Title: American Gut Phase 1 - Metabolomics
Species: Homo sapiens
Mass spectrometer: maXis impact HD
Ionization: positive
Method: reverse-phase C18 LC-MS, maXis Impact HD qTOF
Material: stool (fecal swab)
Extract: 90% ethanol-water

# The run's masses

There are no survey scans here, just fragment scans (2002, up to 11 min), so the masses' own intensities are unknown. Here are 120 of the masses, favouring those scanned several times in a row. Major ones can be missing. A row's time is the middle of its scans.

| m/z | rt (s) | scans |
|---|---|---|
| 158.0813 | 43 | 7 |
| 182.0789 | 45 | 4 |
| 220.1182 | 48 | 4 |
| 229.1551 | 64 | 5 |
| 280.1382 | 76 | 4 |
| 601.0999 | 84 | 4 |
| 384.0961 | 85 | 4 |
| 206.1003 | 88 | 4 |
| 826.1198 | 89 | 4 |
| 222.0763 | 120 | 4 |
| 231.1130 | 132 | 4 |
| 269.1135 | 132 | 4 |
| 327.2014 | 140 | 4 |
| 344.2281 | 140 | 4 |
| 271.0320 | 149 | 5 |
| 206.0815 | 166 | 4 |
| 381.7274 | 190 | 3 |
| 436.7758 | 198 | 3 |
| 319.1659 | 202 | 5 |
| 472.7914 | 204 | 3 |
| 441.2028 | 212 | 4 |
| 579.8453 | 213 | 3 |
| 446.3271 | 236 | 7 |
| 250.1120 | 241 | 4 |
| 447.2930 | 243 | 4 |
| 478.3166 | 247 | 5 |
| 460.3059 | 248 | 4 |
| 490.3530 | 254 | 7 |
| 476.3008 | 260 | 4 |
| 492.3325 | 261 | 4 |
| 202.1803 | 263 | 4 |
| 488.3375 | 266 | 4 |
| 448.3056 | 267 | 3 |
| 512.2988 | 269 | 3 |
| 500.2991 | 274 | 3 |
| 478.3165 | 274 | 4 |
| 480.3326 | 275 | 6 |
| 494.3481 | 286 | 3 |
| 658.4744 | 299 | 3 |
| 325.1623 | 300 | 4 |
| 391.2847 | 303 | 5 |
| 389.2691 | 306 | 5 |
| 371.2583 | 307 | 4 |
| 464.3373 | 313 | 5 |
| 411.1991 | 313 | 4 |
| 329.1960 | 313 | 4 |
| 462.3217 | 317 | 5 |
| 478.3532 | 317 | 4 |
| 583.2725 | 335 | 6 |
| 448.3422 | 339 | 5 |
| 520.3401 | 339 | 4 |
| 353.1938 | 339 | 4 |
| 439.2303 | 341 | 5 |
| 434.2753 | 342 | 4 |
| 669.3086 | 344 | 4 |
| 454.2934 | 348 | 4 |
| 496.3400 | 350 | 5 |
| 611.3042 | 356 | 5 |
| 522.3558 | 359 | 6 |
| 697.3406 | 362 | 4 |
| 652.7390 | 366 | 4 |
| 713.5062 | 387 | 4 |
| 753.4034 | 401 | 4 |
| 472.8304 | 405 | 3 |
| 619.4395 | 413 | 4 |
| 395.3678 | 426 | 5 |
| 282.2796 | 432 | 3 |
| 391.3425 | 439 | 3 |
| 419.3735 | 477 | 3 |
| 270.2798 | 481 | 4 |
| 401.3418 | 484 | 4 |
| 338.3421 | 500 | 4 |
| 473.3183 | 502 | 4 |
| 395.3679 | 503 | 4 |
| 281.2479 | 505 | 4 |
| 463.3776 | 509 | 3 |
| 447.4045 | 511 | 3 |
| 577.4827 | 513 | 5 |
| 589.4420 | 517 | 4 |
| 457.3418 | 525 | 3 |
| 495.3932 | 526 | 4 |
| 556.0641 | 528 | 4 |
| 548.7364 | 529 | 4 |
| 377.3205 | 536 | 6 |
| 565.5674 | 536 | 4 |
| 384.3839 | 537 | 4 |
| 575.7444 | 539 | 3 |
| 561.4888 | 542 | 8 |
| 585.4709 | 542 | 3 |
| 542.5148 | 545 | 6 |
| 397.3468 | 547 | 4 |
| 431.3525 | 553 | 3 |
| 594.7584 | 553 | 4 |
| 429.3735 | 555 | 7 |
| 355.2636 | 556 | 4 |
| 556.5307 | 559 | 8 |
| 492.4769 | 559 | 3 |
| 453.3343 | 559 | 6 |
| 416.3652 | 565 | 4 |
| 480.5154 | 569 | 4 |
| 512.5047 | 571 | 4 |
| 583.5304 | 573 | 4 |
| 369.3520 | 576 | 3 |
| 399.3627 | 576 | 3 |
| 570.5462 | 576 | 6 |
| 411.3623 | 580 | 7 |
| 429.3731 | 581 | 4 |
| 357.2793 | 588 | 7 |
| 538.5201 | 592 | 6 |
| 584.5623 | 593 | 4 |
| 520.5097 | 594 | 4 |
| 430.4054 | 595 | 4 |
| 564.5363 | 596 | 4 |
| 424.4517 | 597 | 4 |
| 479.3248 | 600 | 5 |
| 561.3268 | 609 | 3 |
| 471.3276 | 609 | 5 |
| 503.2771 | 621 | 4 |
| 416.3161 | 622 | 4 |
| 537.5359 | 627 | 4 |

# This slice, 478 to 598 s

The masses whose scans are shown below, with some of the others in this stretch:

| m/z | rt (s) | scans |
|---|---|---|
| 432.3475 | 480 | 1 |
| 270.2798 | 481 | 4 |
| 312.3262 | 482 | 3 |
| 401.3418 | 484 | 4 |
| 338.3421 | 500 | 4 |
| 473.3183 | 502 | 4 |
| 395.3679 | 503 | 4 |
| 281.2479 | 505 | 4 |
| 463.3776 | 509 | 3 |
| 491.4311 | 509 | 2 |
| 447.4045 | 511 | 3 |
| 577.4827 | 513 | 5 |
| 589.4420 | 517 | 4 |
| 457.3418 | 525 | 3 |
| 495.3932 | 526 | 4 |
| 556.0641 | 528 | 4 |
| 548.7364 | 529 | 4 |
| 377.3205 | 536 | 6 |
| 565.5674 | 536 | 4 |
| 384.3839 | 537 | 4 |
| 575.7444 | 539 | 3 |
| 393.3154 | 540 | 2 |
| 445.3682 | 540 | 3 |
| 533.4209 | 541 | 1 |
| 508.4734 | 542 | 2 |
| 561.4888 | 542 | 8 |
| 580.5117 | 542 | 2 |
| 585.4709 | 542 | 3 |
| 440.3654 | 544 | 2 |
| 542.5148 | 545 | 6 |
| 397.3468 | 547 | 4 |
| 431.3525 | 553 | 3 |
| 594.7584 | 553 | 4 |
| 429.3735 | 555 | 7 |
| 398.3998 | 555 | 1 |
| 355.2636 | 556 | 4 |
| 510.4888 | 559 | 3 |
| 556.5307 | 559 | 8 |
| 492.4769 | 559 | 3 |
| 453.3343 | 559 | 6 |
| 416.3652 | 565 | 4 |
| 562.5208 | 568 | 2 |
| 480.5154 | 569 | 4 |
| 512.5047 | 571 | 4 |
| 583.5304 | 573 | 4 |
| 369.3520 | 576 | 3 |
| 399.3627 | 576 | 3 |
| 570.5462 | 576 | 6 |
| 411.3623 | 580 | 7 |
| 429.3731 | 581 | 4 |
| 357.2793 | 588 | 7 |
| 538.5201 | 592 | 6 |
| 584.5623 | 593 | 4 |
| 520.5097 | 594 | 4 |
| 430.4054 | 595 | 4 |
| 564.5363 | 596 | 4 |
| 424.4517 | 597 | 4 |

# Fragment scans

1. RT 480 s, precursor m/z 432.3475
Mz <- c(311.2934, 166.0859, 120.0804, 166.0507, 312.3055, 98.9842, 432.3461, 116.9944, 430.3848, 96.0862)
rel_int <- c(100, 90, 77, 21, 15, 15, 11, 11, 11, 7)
Composition C27H46NO3+; not identified further.
Peak assignments: m/z 120.0804 C8H10N+ | m/z 166.0859 C9H12NO2+ | m/z 311.2934 C20H39O2+ (loss of C7H7NO) | m/z 432.3461 C27H46NO3+ (precursor)

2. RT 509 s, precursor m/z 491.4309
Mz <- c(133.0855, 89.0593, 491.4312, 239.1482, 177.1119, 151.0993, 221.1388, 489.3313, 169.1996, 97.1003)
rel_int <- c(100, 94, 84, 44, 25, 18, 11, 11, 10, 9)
Ion C28H59O6+, likely [M+H]+ of C28H58O6; structure open. Likely class: Organooxygen compounds.
Peak assignments: m/z 97.1003 C7H13+ | m/z 239.1482 C10H23O6+ | m/z 491.4312 C28H59O6+ (precursor)
Chance of each structure for C28H58O6 [M+H]+: 2-[2-[2-[2-(2-octadecoxyethoxy)ethoxy]ethoxy]ethoxy]ethanol, CCCCCCCCCCCCCCCCCCOCCOCCOCCOCCOCCO, p=46% | something else, p=54%

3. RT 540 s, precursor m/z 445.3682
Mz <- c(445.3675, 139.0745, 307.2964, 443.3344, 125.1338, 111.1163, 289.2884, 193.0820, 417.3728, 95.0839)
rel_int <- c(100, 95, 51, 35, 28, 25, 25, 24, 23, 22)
Tentative composition C29H49O3+.

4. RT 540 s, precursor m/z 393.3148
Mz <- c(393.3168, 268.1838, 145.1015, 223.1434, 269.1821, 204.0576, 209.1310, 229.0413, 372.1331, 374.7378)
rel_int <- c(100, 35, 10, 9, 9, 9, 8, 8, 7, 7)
Tentative composition C28H41O+. This scan alone may not settle the call.

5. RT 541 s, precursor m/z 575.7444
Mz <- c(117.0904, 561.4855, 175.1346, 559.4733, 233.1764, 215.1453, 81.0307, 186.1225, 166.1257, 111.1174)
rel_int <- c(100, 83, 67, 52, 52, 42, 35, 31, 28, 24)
Fragments with one fitting formula: 117.0904 C6H13O2+.

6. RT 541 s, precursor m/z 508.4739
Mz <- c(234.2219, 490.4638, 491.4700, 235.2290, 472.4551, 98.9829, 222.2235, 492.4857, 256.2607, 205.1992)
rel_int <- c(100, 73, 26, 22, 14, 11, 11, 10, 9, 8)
Likely the lipid Cer 32:2;O2 (C32H61NO3, [M+H]+).
Peak assignments: m/z 234.2219 C16H28N+

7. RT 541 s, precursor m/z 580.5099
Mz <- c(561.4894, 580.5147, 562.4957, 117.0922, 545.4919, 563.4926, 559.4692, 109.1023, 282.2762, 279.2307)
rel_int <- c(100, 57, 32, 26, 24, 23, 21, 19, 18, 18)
Formula candidates: C39H66NO2+, score 0.48.

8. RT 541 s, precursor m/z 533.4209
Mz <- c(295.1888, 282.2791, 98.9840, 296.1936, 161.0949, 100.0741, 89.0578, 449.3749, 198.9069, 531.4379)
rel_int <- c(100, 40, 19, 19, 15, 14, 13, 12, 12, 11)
Unknown.

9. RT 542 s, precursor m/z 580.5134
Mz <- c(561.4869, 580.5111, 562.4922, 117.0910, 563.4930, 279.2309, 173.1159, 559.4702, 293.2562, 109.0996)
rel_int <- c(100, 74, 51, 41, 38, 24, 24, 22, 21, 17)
Fragments with one fitting formula: 117.0910 C6H13O2+.

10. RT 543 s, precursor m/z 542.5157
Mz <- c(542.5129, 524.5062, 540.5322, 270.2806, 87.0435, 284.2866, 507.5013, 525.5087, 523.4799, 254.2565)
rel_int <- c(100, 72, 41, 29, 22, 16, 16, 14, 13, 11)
Composition C33H68NO4+; not identified further. This scan alone may not settle the call.

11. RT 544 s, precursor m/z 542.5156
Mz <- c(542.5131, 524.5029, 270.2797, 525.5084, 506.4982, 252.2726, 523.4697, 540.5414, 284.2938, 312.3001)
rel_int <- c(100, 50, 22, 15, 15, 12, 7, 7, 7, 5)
Ion C33H68NO4+, likely [M+H]+ of C33H67NO4; structure open. Likely class: Sphingolipids.
Peak assignments: m/z 270.2797 C17H36NO+ | m/z 284.2938 C18H38NO+ | m/z 524.5029 C33H66NO3+ (loss of H2O) | m/z 542.5131 C33H68NO4+ (precursor)

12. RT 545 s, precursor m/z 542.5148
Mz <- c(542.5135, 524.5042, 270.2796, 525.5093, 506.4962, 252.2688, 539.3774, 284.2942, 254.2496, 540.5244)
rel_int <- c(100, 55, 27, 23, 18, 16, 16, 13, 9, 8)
Ion C33H68NO4+, likely [M+H]+ of C33H67NO4; structure open. This scan alone may not settle the call.
Peak assignments: m/z 252.2688 C17H34N+ | m/z 270.2796 C17H36NO+ | m/z 284.2942 C18H38NO+ | m/z 524.5042 C33H66NO3+ (loss of H2O) | m/z 542.5135 C33H68NO4+ (precursor)

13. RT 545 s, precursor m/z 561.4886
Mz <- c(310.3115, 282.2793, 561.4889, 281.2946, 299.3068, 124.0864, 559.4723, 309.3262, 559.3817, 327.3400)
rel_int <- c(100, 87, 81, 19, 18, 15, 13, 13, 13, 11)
Tentative composition C36H65O4+. This scan alone may not settle the call. Much of the strong signal is not assigned to this ion.

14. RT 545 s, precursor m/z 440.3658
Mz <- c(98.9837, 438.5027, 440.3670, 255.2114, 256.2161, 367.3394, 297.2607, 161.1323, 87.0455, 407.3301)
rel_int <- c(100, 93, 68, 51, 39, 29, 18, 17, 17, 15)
Fragments with one fitting formula: 161.1323 C12H17+.

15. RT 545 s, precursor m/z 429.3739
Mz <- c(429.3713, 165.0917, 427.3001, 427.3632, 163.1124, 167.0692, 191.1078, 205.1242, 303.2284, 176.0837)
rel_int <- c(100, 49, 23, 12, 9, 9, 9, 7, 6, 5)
Composition C29H49O2+; not identified further. This scan alone may not settle the call.
Peak assignments: m/z 163.1124 C11H15O+ | m/z 165.0917 C10H13O2+ | m/z 176.0837 C11H12O2+• | m/z 429.3713 C29H49O2+ (precursor)

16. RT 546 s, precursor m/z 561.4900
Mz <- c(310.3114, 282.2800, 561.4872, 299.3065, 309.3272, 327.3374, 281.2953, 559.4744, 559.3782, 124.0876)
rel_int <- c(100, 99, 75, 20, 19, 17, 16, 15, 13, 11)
Tentative composition C36H65O4+. This scan alone may not settle the call. Much of the strong signal is not assigned to this ion.

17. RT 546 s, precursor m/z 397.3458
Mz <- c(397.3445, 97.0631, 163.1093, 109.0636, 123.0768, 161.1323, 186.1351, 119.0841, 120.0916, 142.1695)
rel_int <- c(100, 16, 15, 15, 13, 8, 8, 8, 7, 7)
Tentative composition C28H45O+. This scan alone may not settle the call.

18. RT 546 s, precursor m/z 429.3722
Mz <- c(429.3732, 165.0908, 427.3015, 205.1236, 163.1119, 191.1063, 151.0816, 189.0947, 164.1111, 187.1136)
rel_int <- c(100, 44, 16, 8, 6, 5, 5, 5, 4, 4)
Composition C29H49O2+; not identified further.
Peak assignments: m/z 163.1119 C11H15O+ | m/z 165.0908 C10H13O2+ | m/z 191.1063 C12H15O2+ | m/z 429.3732 C29H49O2+ (precursor)

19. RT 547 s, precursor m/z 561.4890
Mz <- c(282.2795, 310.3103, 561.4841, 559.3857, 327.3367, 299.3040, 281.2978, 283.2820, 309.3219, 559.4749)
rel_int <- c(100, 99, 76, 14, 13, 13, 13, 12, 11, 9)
Tentative composition C36H65O4+. This scan alone may not settle the call.

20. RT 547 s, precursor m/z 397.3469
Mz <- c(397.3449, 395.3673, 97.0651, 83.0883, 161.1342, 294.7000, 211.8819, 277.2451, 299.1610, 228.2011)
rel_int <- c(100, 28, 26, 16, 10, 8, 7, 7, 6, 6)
Tentative composition C28H45O+. This scan alone may not settle the call.

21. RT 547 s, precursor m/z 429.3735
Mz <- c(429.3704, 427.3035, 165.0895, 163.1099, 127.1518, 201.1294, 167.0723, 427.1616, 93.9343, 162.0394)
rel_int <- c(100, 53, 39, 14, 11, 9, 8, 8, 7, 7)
Composition C29H49O2+; not identified further. This scan alone may not settle the call.

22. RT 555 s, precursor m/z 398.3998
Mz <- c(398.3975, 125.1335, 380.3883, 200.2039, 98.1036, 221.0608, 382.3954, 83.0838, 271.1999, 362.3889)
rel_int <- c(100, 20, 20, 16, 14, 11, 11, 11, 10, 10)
Precursor loses H2O to 380.3883.

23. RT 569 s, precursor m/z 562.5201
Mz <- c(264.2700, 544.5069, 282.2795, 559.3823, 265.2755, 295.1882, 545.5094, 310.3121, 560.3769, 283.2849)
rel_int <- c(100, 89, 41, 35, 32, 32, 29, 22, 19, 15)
Level 3: Cer 18:1;O2/18:2 | C36H67NO3 | [M+H]+.
Peak assignments: m/z 282.2795 C18H36NO+ | m/z 544.5069 C36H66NO2+ (loss of H2O)

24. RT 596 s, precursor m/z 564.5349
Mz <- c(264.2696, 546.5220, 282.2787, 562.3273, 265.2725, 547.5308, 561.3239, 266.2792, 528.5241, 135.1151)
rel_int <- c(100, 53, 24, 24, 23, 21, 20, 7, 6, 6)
Cer 18:1;O2/18:1, C36H69NO3, [M+H]+; ceramide by its class-specific fragments.
Peak assignments: m/z 282.2787 C18H36NO+ | m/z 546.5220 C36H68NO2+ (loss of H2O)

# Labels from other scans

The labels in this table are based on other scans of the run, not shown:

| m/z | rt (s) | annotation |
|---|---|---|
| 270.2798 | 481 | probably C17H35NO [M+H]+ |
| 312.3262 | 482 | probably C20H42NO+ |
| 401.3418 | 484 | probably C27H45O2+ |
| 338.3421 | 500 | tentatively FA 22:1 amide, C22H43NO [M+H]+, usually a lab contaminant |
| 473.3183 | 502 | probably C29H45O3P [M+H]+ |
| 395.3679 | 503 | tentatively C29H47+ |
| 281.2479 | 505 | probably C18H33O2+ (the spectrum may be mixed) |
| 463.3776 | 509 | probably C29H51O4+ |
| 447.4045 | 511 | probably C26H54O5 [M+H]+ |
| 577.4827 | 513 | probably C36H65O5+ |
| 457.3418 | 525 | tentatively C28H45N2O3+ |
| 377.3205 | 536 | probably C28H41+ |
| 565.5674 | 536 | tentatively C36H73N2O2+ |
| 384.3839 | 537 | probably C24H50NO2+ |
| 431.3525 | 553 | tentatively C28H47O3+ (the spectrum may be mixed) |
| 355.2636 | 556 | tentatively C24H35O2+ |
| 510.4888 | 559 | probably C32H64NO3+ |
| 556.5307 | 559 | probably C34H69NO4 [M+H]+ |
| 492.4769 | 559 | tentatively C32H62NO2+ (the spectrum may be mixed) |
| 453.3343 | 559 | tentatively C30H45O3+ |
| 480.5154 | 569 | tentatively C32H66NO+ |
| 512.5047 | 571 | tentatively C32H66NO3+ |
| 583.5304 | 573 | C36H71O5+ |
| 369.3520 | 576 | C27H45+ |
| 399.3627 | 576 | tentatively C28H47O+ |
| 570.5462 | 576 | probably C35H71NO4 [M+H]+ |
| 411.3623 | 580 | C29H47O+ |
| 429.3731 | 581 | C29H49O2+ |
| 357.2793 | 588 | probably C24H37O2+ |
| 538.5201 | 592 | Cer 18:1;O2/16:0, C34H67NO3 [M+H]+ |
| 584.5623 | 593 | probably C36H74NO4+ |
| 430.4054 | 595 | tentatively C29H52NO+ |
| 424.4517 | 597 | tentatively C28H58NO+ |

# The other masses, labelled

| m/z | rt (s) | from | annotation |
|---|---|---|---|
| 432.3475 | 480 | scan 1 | C27H46NO3+ |
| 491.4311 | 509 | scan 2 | probably C28H58O6 [M+H]+ |
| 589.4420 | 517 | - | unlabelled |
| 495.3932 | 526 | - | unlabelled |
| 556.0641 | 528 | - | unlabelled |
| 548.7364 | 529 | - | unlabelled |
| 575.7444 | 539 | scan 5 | unlabelled |
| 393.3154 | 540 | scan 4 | tentatively C28H41O+ |
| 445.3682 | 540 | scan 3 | tentatively C29H49O3+ |
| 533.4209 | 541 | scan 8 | unlabelled |
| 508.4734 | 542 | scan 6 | likely Cer 32:2;O2, C32H61NO3 [M+H]+ |
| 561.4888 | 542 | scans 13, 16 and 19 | tentatively C36H65O4+ (the spectrum may be mixed) |
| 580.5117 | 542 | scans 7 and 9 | unlabelled |
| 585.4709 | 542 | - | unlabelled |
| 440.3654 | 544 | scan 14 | unlabelled |
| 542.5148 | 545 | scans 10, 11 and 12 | probably C33H67NO4 [M+H]+ |
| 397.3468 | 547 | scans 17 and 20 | tentatively C28H45O+ |
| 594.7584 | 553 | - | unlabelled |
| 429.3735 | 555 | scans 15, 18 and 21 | probably C29H49O2+ |
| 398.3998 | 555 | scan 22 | unlabelled |
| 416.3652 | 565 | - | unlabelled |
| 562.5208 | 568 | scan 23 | Cer 18:1;O2/18:2, C36H67NO3 [M+H]+ |
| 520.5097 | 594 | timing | probably [M+H-H2O]+ of the molecule that gives 538.5201 (Cer 18:1;O2/16:0) |
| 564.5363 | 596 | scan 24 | Cer 18:1;O2/18:1, C36H69NO3 [M+H]+ |

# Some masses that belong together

- At 592 s, 2 masses probably come from one molecule, Cer 18:1;O2/16:0 (C34H67NO3): 538.5201 [M+H]+ and 520.5097 [M+H-H2O]+.